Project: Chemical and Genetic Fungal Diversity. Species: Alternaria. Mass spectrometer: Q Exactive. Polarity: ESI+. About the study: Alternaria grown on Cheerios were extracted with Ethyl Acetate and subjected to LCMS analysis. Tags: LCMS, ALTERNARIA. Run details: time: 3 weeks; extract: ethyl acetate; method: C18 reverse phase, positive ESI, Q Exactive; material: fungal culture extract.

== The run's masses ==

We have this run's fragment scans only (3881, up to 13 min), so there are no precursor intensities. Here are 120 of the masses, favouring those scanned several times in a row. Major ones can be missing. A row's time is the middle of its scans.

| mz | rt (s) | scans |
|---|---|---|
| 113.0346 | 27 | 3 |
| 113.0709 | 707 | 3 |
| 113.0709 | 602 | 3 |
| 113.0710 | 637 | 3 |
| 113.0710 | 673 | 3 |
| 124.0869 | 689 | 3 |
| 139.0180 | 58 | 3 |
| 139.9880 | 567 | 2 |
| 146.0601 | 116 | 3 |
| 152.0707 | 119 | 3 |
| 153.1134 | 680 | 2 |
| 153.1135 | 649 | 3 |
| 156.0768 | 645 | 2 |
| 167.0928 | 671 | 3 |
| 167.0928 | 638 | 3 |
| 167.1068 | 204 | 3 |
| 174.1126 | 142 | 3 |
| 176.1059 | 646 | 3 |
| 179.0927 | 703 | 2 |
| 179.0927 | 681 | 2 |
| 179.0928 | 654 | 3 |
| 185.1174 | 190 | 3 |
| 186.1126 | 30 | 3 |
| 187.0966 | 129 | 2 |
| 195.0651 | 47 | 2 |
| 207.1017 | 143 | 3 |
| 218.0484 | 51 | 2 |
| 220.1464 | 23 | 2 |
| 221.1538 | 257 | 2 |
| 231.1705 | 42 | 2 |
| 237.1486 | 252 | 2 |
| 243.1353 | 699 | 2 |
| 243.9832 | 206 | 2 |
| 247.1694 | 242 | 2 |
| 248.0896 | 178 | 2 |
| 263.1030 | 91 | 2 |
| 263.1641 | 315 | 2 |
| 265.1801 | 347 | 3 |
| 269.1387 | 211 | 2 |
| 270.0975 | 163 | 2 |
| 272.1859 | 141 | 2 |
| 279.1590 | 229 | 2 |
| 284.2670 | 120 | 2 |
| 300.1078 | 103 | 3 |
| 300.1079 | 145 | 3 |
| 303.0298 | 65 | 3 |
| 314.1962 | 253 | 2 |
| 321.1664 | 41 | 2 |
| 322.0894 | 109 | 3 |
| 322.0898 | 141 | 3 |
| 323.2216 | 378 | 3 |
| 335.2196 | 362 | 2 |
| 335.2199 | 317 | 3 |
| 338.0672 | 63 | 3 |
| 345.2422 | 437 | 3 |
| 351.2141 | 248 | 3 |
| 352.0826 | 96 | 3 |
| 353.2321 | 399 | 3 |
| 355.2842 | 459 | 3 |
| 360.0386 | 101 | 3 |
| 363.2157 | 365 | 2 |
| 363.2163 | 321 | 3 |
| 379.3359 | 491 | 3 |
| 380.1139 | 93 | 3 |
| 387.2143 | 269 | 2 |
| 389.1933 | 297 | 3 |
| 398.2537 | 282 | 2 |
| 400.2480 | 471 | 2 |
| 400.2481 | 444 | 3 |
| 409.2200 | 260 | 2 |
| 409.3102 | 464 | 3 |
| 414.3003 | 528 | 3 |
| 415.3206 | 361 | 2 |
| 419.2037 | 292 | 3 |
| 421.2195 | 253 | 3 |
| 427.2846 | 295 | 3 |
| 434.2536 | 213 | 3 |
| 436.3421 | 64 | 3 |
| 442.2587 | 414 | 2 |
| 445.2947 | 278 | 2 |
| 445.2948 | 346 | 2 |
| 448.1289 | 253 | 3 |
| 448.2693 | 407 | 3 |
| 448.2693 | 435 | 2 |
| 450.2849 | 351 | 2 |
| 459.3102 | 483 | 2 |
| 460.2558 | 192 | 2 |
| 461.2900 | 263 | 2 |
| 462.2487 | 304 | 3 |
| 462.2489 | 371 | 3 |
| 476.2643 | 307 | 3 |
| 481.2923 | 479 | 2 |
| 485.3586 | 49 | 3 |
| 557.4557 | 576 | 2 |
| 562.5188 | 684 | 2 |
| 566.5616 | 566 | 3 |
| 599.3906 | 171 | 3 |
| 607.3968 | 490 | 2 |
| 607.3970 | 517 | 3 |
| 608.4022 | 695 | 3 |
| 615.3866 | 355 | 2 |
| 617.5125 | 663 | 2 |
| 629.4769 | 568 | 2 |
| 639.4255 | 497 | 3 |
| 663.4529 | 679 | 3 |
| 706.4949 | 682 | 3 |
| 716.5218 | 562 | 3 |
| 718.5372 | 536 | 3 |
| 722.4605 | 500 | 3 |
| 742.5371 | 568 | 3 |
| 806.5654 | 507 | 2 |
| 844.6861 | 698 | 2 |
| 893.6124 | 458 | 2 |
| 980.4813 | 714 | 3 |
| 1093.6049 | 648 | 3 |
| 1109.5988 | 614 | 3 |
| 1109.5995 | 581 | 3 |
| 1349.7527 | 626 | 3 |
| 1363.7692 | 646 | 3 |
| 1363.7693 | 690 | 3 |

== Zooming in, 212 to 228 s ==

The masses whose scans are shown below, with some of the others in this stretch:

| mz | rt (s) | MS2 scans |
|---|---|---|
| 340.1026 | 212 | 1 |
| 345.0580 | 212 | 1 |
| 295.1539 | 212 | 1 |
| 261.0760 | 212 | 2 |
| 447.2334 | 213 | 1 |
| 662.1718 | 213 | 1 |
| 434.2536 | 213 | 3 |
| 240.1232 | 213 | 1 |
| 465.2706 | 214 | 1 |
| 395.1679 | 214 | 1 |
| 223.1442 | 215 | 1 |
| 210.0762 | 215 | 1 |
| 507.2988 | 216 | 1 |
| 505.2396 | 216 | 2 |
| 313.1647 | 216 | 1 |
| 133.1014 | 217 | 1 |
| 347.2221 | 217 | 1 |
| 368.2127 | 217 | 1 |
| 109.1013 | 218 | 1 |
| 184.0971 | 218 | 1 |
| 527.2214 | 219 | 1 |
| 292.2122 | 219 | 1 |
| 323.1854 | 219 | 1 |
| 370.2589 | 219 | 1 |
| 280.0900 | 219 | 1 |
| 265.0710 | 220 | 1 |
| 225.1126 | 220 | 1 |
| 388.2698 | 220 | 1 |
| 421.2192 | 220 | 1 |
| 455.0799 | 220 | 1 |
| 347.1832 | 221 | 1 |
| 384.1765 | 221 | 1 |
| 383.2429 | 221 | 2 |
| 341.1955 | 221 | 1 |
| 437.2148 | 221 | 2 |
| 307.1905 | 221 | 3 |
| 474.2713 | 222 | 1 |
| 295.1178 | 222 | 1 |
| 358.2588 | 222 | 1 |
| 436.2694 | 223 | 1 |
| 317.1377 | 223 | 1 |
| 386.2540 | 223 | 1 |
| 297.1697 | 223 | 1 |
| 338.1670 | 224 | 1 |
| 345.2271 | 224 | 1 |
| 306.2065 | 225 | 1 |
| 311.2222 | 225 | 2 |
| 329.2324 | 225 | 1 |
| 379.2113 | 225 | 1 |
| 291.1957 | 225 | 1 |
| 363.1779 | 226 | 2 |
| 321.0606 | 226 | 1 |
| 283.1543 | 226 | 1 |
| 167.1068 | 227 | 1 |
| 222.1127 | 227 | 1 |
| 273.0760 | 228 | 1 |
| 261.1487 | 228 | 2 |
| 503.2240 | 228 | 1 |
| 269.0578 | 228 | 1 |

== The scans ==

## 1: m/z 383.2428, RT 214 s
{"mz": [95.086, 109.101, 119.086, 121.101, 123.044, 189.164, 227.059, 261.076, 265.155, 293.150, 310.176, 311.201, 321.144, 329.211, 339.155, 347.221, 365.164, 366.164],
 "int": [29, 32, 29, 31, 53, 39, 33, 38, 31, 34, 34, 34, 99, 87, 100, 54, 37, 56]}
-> Ion formula probably C21H35O6+.

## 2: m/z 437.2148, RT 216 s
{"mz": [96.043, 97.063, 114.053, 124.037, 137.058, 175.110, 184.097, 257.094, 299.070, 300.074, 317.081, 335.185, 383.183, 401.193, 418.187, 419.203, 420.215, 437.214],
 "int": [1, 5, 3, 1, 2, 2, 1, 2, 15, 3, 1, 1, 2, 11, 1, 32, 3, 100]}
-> C21H34NaO8+; most likely C21H34O8 as [M+Na]+. No structure assigned. Confidence 0.94.
Annotated peaks: 97.063 C4H10NaO+ | 137.058 C6H10NaO2+ | 175.110 C10H16NaO+ | 335.185 C19H27O5+ | 419.203 C21H32NaO7+ | 437.214 precursor

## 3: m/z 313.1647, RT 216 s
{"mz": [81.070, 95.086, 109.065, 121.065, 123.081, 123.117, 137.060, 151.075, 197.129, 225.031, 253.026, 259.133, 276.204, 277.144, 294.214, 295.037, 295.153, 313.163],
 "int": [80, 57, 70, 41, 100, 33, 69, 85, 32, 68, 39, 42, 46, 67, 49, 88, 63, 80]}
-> C16H25O6+; most likely C16H24O6 as [M+H]+. No structure assigned. Confidence 0.90.
Annotated peaks: 81.070 C6H9+ | 95.086 C7H11+ | 109.065 C7H9O+ | 121.065 C8H9O+ | 123.081 C8H11O+ | 123.117 C9H15+ | 137.060 C8H9O2+ | 151.075 C9H11O2+ | 259.133 C16H19O3+ | 277.144 C16H21O4+ | 295.153 C16H23O5+ | 313.163 precursor
Possible structures for C16H24O6 [M+H]+ (probability): COC1=C(OC)C(O)C(CC=C(C)CCC(=O)O)C(C)C1=O 0.06 | ciguatoxin ABC ring fragment, OCC(O)C=CC1C=CCC2OC3CCCOC3C(O)C2O1 0.04 | Pyrenophorol, CC1CCC(O)C=CC(=O)OC(C)CCC(O)C=CC(=O)O1 0.03 | none of these 0.87

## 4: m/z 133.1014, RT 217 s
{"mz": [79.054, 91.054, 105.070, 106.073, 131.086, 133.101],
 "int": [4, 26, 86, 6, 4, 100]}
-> Ion formula C10H13+; adduct and structure open. Confidence 1.00.
Annotated peaks: 79.054 C6H7+ | 91.054 C7H7+ | 105.070 C8H9+

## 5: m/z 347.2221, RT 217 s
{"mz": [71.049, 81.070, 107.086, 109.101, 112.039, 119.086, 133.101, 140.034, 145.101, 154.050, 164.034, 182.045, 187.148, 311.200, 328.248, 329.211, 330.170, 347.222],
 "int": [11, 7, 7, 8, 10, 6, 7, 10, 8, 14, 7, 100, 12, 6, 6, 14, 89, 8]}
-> Ion formula C21H31O4+; adduct and structure open. A better scan would help confirm this. Some main peaks are unassigned, so the spectrum may be mixed.

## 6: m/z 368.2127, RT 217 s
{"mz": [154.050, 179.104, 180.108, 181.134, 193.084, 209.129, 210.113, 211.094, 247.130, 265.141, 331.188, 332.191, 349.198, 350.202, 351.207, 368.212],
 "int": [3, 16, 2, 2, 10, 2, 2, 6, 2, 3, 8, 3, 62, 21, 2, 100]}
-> Ion formula probably C18H32NaO6+. The selected precursor is its M+1 isotope peak. Confidence 0.87.

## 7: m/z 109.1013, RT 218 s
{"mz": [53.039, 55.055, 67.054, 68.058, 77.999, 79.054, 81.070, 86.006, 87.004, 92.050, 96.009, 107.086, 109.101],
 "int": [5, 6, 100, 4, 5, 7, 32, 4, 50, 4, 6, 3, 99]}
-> Ion formula C8H13+; adduct and structure open. May be an in-source fragment. Confidence 1.00.
Annotated peaks: 53.039 C4H5+ | 55.055 C4H7+ | 67.054 C5H7+ | 79.054 C6H7+ | 81.070 C6H9+ | 109.101 precursor

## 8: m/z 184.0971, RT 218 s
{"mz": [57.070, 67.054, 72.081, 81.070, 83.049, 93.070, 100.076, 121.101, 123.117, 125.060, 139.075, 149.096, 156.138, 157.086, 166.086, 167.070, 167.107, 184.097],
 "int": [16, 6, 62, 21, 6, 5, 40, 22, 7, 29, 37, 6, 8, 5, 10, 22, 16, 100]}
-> Ion formula C9H14NO3+; adduct and structure open. Confidence 1.00.
Annotated peaks: 57.070 C4H9+ | 67.054 C5H7+ | 72.081 C4H10N+ | 81.070 C6H9+ | 83.049 C5H7O+ | 93.070 C7H9+ | 100.076 C5H10NO+ | 125.060 C7H9O2+ | 139.075 C8H11O2+ | 157.086 C8H13O3+ | 166.086 C9H12NO2+ | 167.070 C9H11O3+ | 184.097 precursor

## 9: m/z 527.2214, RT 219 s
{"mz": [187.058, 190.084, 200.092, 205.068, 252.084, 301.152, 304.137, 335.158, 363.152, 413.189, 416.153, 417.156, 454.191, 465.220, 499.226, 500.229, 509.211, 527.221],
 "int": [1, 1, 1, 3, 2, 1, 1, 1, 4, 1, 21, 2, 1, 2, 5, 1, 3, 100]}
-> Ion formula probably C22H36N2NaO11+. Confidence 0.51.
Annotated peaks: 187.058 C6H12NaO5+ | 200.092 C9H14NO4+ | 205.068 C6H14NaO6+ | 252.084 C10H15NNaO5+ | 301.152 C15H22N2NaO3+ | 304.137 C11H23NNaO7+ | 335.158 C15H24N2NaO5+ | 363.152 C16H24N2NaO6+ | 413.189 C17H30N2NaO8+ | 416.153 C16H27NNaO10+ | 465.220 C21H34N2NaO8+ | 499.226 C21H36N2NaO10+ | 509.211 C22H34N2NaO10+ | 527.221 precursor

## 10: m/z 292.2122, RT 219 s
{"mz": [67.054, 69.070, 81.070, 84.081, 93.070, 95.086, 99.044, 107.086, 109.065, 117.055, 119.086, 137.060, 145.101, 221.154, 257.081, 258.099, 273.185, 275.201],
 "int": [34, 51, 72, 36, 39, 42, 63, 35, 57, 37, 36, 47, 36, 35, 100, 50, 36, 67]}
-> Ion formula C14H30NO5+; adduct and structure open. A better scan would help confirm this. Confidence 0.90.
Annotated peaks: 67.054 C5H7+ | 69.070 C5H9+ | 81.070 C6H9+ | 93.070 C7H9+ | 95.086 C7H11+ | 99.044 C5H7O2+ | 107.086 C8H11+ | 109.065 C7H9O+ | 117.055 C5H9O3+ | 119.086 C9H11+ | 137.060 C8H9O2+ | 145.101 C11H13+ | 221.154 C14H21O2+

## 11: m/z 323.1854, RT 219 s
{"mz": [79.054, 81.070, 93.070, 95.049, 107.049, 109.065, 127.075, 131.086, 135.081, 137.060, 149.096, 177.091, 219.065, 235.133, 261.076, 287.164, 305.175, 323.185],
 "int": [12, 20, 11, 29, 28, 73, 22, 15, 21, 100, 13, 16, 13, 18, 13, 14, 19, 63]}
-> Ion formula C18H27O5+; adduct and structure open. Confidence 0.99.
Annotated peaks: 79.054 C6H7+ | 81.070 C6H9+ | 93.070 C7H9+ | 95.049 C6H7O+ | 107.049 C7H7O+ | 109.065 C7H9O+ | 127.075 C7H11O2+ | 131.086 C10H11+ | 135.081 C9H11O+ | 137.060 C8H9O2+ | 149.096 C10H13O+ | 177.091 C11H13O2+ | 235.133 C14H19O3+ | 287.164 C18H23O3+ | 305.175 C18H25O4+ | 323.185 precursor

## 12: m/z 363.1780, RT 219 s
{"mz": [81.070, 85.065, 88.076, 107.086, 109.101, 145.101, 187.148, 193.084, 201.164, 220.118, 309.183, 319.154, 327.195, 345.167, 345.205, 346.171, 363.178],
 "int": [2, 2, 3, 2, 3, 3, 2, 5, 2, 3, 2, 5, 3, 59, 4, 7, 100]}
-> C18H28NaO6+; most likely C18H28O6 as [M+Na]+. No structure assigned. Confidence 0.92.
Annotated peaks: 109.101 C8H13+ | 145.101 C11H13+ | 193.084 C9H14NaO3+ | 345.167 C18H26NaO5+ | 363.178 precursor

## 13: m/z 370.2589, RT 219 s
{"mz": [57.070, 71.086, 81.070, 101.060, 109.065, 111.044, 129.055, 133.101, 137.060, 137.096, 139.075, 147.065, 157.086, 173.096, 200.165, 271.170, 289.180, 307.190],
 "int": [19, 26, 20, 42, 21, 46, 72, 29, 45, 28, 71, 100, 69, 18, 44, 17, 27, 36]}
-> Ion formula C20H36NO5+; adduct and structure open. Confidence 0.99.
Annotated peaks: 57.070 C4H9+ | 71.086 C5H11+ | 81.070 C6H9+ | 101.060 C5H9O2+ | 109.065 C7H9O+ | 111.044 C6H7O2+ | 129.055 C6H9O3+ | 137.060 C8H9O2+ | 137.096 C9H13O+ | 139.075 C8H11O2+ | 147.065 C6H11O4+ | 157.086 C8H13O3+ | 173.096 C12H13O+ | 200.165 C11H22NO2+ | 271.170 C18H23O2+ | 289.180 C18H25O3+ | 307.190 C18H27O4+

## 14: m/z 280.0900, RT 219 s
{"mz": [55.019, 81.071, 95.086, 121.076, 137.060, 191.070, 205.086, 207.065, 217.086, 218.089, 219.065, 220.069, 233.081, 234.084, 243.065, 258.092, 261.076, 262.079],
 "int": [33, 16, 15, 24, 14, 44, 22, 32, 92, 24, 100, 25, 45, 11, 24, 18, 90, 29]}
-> By mass alone: 121.076 C7H9N2+.

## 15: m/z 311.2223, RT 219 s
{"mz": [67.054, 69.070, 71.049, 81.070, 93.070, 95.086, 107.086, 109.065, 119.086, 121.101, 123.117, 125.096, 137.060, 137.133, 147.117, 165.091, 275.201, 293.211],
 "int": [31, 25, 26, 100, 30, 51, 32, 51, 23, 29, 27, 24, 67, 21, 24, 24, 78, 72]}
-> Ion formula C18H31O4+; adduct and structure open. Confidence 1.00.
Annotated peaks: 67.054 C5H7+ | 69.070 C5H9+ | 71.049 C4H7O+ | 81.070 C6H9+ | 93.070 C7H9+ | 95.086 C7H11+ | 107.086 C8H11+ | 109.065 C7H9O+ | 119.086 C9H11+ | 123.117 C9H15+ | 125.096 C8H13O+ | 137.060 C8H9O2+ | 137.133 C10H17+ | 147.117 C11H15+ | 165.091 C10H13O2+ | 275.201 C18H27O2+ | 293.211 C18H29O3+

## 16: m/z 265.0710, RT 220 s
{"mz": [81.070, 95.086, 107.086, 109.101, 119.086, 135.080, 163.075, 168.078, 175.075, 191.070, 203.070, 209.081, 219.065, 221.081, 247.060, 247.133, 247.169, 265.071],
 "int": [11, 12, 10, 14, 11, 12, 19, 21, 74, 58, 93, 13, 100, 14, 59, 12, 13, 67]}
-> Ion formula C13H13O6+; adduct and structure open. Confidence 1.00.
Annotated peaks: 81.070 C6H9+ | 119.086 C9H11+ | 135.080 C9H11O+ | 163.075 C10H11O2+ | 175.075 C11H11O2+ | 191.070 C11H11O3+ | 203.070 C12H11O3+ | 209.081 C11H13O4+ | 219.065 C12H11O4+ | 221.081 C12H13O4+ | 247.060 C13H11O5+ | 265.071 precursor

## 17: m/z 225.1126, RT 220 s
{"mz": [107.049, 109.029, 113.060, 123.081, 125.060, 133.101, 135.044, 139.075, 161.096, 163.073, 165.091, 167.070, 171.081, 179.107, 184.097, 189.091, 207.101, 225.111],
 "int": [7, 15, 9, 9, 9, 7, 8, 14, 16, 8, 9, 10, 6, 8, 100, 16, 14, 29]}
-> C12H17O4+; most likely C12H16O4 as [M+H]+. No structure assigned.

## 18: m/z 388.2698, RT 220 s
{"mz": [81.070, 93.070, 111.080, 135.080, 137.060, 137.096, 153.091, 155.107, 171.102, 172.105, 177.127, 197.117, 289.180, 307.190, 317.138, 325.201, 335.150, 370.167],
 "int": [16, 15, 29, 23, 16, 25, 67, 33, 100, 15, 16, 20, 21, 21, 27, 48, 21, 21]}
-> Ion formula probably C20H38NO6+. Confidence 0.86.
Annotated peaks: 81.070 C6H9+ | 93.070 C7H9+ | 111.080 C7H11O+ | 135.080 C9H11O+ | 137.060 C8H9O2+ | 137.096 C9H13O+ | 153.091 C9H13O2+ | 155.107 C9H15O2+ | 171.102 C9H15O3+ | 177.127 C12H17O+ | 197.117 C11H17O3+ | 289.180 C18H25O3+ | 307.190 C18H27O4+ | 325.201 C18H29O5+

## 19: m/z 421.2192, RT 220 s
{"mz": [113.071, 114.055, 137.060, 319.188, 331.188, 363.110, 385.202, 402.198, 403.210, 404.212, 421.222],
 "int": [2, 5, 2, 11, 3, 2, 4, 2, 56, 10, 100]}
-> C21H34NaO7+; most likely C21H34O7 as [M+Na]+. No structure assigned. Confidence 0.93.
Annotated peaks: 319.188 C17H28NaO4+ | 331.188 C18H28NaO4+ | 403.210 C21H32NaO6+ | 421.222 precursor

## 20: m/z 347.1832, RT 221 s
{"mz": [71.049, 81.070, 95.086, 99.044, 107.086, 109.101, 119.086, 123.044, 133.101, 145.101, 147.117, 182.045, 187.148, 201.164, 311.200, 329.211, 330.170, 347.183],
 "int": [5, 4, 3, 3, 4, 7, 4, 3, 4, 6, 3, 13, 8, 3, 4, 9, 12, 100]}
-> Ion formula probably C18H28NaO5+. This ion alone may not settle the call. Confidence 0.81.
Annotated peaks: 71.049 C4H7O+ | 81.070 C6H9+ | 95.086 C7H11+ | 99.044 C5H7O2+ | 107.086 C8H11+ | 109.101 C8H13+ | 119.086 C9H11+ | 123.044 C7H7O2+ | 145.101 C11H13+ | 147.117 C11H15+ | 187.148 C14H19+ | 201.164 C15H21+ | 347.183 precursor

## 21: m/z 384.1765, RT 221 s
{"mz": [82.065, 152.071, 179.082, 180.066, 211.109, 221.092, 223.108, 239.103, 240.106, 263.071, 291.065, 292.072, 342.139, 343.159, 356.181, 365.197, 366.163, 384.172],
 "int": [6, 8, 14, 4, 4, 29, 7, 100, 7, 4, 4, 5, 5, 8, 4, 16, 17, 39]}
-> C17H26N3O7+; most likely C17H25N3O7 as [M+H]+. No structure assigned. Confidence 0.83. Likely class: Carboxylic acids and derivatives.
Annotated peaks: 82.065 C5H8N+ | 152.071 C8H10NO2+ | 179.082 C9H11N2O2+ | 180.066 C9H10NO3+ | 211.109 C10H15N2O3+ | 221.092 C11H13N2O3+ | 223.108 C11H15N2O3+ | 239.103 C11H15N2O4+

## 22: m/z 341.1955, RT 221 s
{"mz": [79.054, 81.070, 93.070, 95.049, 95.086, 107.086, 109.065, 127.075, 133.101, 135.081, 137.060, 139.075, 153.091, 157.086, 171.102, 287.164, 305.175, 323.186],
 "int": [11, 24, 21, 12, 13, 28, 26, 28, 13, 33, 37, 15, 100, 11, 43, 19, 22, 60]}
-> Elutes with scan 12, and the two masses fit one molecule, C18H28O6, as [M+Na]+ there and [M+H]+ here. The ion is then C18H29O6+.
Annotated peaks: 79.054 C6H7+ | 81.070 C6H9+ | 93.070 C7H9+ | 95.049 C6H7O+ | 95.086 C7H11+ | 107.086 C8H11+ | 109.065 C7H9O+ | 127.075 C7H11O2+ | 135.081 C9H11O+ | 137.060 C8H9O2+ | 139.075 C8H11O2+ | 153.091 C9H13O2+ | 157.086 C8H13O3+ | 171.102 C9H15O3+ | 287.164 C18H23O3+ | 305.175 C18H25O4+ | 323.186 C18H27O5+

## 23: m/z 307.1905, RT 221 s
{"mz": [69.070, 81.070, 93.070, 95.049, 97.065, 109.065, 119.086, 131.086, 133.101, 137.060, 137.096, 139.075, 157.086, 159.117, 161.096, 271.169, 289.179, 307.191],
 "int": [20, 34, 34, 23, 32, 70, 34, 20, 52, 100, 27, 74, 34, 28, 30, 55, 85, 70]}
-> Ion formula C18H27O4+; adduct and structure open. Confidence 1.00.
Annotated peaks: 69.070 C5H9+ | 81.070 C6H9+ | 93.070 C7H9+ | 95.049 C6H7O+ | 97.065 C6H9O+ | 109.065 C7H9O+ | 119.086 C9H11+ | 131.086 C10H11+ | 137.060 C8H9O2+ | 137.096 C9H13O+ | 139.075 C8H11O2+ | 157.086 C8H13O3+ | 159.117 C12H15+ | 161.096 C11H13O+ | 271.169 C18H23O2+ | 289.179 C18H25O3+ | 307.191 precursor

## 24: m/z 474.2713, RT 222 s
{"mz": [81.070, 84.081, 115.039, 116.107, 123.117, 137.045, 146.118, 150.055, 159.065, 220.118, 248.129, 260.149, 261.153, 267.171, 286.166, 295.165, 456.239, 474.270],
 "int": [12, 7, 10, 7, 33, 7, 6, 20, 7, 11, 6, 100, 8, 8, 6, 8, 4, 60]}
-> C23H40NO9+; most likely C23H39NO9 as [M+H]+. No structure assigned. Confidence 0.89.
Annotated peaks: 81.070 C6H9+ | 84.081 C5H10N+ | 115.039 C5H7O3+ | 116.107 C6H14NO+ | 123.117 C9H15+ | 137.045 C4H9O5+ | 146.118 C7H16NO2+ | 150.055 C8H8NO2+ | 159.065 C7H11O4+ | 220.118 C9H18NO5+ | 248.129 C14H18NO3+ | 260.149 C12H22NO5+ | 474.270 precursor
Possible structures for C23H39NO9 [M+H]+ (probability): COC(=O)CCC(=O)OCCOCCN1C(C)(C)CC(OC(=O)CCC(=O)OC)CC1(C)C (in silico) 0.22 | none of these 0.78

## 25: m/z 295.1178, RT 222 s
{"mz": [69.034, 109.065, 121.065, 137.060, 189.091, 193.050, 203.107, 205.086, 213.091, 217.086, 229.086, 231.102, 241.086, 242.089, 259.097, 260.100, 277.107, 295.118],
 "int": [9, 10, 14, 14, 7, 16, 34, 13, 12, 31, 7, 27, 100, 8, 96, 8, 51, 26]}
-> C15H19O6+; most likely C15H18O6 as [M+H]+. No structure assigned. Confidence 0.98.
Annotated peaks: 69.034 C4H5O+ | 109.065 C7H9O+ | 121.065 C8H9O+ | 137.060 C8H9O2+ | 189.091 C12H13O2+ | 193.050 C10H9O4+ | 203.107 C13H15O2+ | 205.086 C12H13O3+ | 213.091 C14H13O2+ | 217.086 C13H13O3+ | 229.086 C14H13O3+ | 231.102 C14H15O3+ | 241.086 C15H13O3+ | 259.097 C15H15O4+ | 277.107 C15H17O5+ | 295.118 precursor
Possible structures for C15H18O6 [M+H]+ (probability): COc1cc(O)c2c(c1)C1CC(O)C(O)CC1(C)OC2=O 0.29 | Scytalol A, COc1cc(O)c2c(c1)C(O)C1CC(C)(O)OCC1C2=O 0.03 | none of these 0.68

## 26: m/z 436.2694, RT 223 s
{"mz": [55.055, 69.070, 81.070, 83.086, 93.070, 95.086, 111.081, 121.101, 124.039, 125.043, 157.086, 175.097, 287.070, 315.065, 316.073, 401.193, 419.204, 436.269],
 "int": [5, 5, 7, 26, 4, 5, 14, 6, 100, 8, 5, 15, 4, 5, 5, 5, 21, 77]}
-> Ion formula probably C24H38NO6+. Confidence 0.80.
Annotated peaks: 55.055 C4H7+ | 69.070 C5H9+ | 81.070 C6H9+ | 83.086 C6H11+ | 95.086 C7H11+ | 111.081 C7H11O+ | 124.039 C6H6NO2+ | 157.086 C8H13O3+ | 175.097 C8H15O4+ | 436.269 precursor

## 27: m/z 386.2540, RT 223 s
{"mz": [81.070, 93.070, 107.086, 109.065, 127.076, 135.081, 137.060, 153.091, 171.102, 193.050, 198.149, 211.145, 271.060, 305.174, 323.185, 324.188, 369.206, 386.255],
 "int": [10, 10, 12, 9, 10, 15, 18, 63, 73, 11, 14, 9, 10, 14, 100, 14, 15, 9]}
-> Ion formula probably C20H36NO6+. Confidence 0.84.
Annotated peaks: 81.070 C6H9+ | 93.070 C7H9+ | 107.086 C8H11+ | 109.065 C7H9O+ | 127.076 C7H11O2+ | 135.081 C9H11O+ | 137.060 C8H9O2+ | 153.091 C9H13O2+ | 171.102 C9H15O3+ | 193.050 C10H9O4+ | 198.149 C11H20NO2+ | 305.174 C18H25O4+ | 323.185 C18H27O5+ | 386.255 precursor

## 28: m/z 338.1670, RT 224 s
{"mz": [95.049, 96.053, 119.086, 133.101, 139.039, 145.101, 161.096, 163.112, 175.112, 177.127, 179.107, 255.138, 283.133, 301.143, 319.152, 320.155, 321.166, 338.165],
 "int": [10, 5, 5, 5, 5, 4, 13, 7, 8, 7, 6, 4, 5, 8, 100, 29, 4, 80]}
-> By mass alone: 95.049 C6H7O+.

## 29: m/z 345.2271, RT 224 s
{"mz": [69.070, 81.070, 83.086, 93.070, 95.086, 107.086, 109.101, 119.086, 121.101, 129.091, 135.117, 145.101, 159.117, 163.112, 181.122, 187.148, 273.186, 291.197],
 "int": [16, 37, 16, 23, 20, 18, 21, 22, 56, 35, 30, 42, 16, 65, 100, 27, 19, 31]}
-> Ion formula probably C18H33O6+. Confidence 0.71.
Annotated peaks: 69.070 C5H9+ | 81.070 C6H9+ | 83.086 C6H11+ | 93.070 C7H9+ | 95.086 C7H11+ | 107.086 C8H11+ | 109.101 C8H13+ | 119.086 C9H11+ | 129.091 C7H13O2+ | 135.117 C10H15+ | 145.101 C11H13+ | 159.117 C12H15+ | 163.112 C11H15O+ | 181.122 C11H17O2+ | 187.148 C14H19+ | 273.186 C18H25O2+ | 291.197 C18H27O3+
Possible structures for C18H32O6 [M+H]+ (probability): delta14-10-PhytoF, CCC(O)C=CC1OC(C(O)CCCCCCCC(=O)O)CC1O 0.07 | FA 18:2+4O, CCC(O)C1CC(O)C(C=CC(O)CCCCCCCC(=O)O)O1 0.04 | none of these 0.89

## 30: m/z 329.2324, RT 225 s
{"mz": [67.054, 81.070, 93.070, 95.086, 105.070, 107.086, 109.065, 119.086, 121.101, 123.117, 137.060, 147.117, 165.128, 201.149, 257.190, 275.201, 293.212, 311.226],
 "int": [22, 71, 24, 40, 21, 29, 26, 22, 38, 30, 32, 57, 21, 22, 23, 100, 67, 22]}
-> Ion formula C18H33O5+; adduct and structure open. Confidence 1.00.
Annotated peaks: 67.054 C5H7+ | 81.070 C6H9+ | 93.070 C7H9+ | 95.086 C7H11+ | 105.070 C8H9+ | 107.086 C8H11+ | 109.065 C7H9O+ | 119.086 C9H11+ | 123.117 C9H15+ | 137.060 C8H9O2+ | 147.117 C11H15+ | 165.128 C11H17O+ | 201.149 C11H21O3+ | 257.190 C18H25O+ | 275.201 C18H27O2+ | 293.212 C18H29O3+

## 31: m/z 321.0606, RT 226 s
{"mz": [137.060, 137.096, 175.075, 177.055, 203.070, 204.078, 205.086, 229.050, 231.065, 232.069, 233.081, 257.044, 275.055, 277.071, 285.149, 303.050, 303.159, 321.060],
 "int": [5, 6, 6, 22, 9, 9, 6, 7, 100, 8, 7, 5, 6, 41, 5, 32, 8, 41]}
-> Tentatively alternarian acid, COc1cc(O)c(C(=O)O)c(-c2c(C)cc(C(=O)O)oc2=O)c1 or a related isomer (C15H12O8, [M+H]+). Confidence 0.54.
Annotated peaks: 137.060 C8H9O2+ | 175.075 C11H11O2+ | 177.055 C10H9O3+ | 203.070 C12H11O3+ | 205.086 C12H13O3+ | 229.050 C13H9O4+ | 231.065 C13H11O4+ | 233.081 C13H13O4+ | 257.044 C14H9O5+ | 275.055 C14H11O6+ | 277.071 C14H13O6+ | 303.050 C15H11O7+ | 321.060 precursor
Possible structures for C15H12O8 [M+H]+ (probability): alternarian acid, COc1cc(O)c(C(=O)O)c(-c2c(C)cc(C(=O)O)oc2=O)c1 0.10 | Alternatain B, COc1cc(O)c(C(=O)O)c(-c2cc(=O)oc(C(=O)O)c2C)c1 0.05 | none of these 0.85

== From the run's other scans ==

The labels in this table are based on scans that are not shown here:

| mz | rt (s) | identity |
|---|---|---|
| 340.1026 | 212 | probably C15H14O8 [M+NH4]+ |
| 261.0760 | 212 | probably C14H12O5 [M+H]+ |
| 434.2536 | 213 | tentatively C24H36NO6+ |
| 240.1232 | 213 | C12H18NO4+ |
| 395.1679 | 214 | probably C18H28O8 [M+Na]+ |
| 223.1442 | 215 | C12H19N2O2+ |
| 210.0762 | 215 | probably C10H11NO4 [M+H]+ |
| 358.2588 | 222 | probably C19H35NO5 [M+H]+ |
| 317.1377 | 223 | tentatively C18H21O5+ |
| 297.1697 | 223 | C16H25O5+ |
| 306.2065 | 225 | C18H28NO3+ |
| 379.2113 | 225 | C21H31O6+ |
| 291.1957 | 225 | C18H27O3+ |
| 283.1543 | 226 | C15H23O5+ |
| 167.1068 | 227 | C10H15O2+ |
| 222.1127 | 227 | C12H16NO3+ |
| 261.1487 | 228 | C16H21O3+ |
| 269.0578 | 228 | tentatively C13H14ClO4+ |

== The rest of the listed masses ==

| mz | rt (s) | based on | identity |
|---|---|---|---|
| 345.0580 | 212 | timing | probably [M+Na]+ of the molecule that gives 340.1026 (C15H14O8) |
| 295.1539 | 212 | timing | probably [M+H-H2O]+ of the molecule that gives 313.1647 (C16H24O6) |
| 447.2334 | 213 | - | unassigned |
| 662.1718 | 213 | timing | probably [2M+NH4]+ of the molecule that gives 340.1026 (C15H14O8) |
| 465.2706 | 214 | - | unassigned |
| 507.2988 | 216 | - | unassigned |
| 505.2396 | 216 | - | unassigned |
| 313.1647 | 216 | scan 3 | probably C16H24O6 [M+H]+ |
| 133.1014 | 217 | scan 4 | C10H13+ |
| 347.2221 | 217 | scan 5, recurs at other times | probably C21H31O4+ (the spectrum may be mixed) (perhaps background, or a peak's tail) |
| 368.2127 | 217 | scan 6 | perhaps an isotope peak of C18H32NaO6+ |
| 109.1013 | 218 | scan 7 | C8H13+ |
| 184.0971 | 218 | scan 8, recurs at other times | C9H14NO3+ (perhaps background, or a peak's tail) |
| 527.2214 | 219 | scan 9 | tentatively C22H36N2NaO11+ |
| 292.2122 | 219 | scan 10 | probably C14H30NO5+ |
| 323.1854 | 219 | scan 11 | C18H27O5+ |
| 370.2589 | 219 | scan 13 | C20H36NO5+ |
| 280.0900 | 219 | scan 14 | unassigned |
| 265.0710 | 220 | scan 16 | C13H13O6+ |
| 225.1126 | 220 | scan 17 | probably C12H16O4 [M+H]+ |
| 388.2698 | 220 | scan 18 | tentatively C20H38NO6+ |
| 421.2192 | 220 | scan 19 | probably C21H34O7 [M+Na]+ |
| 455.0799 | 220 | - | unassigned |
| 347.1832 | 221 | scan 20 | tentatively C18H28NaO5+ |
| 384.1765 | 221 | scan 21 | probably C17H25N3O7 [M+H]+ |
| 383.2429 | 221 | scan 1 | tentatively C21H35O6+ |
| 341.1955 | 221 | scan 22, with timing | probably [M+H]+ of the molecule that gives 363.1779 (C18H28O6) |
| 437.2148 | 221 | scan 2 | probably C21H34O8 [M+Na]+ |
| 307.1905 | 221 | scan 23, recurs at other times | C18H27O4+ (perhaps background, or a peak's tail) |
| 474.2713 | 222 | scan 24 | probably C23H39NO9 [M+H]+ |
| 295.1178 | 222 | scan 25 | probably C15H18O6 [M+H]+ |
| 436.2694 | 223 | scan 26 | tentatively C24H38NO6+ |
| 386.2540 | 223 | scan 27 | tentatively C20H36NO6+ |
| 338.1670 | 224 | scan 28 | unassigned |
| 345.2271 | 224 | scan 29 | tentatively C18H33O6+ |
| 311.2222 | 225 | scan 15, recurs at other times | C18H31O4+ (perhaps background, or a peak's tail) |
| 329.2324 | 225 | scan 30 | C18H33O5+ |
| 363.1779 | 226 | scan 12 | probably C18H28O6 [M+Na]+ |
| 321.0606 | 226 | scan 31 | tentatively alternarian acid or an isomer, C15H12O8 [M+H]+ |
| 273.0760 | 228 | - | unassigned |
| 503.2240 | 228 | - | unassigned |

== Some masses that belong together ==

- At 212 s, 3 masses probably come from one molecule, C15H14O8: 340.1026 [M+NH4]+, 345.0580 [M+Na]+ and 662.1718 [2M+NH4]+.
- At 216 s, 2 masses probably come from one molecule, C16H24O6: 313.1647 [M+H]+ and 295.1539 [M+H-H2O]+.
- At 226 s, 2 masses probably come from one molecule, C18H28O6: 363.1779 [M+Na]+ and 341.1955 [M+H]+.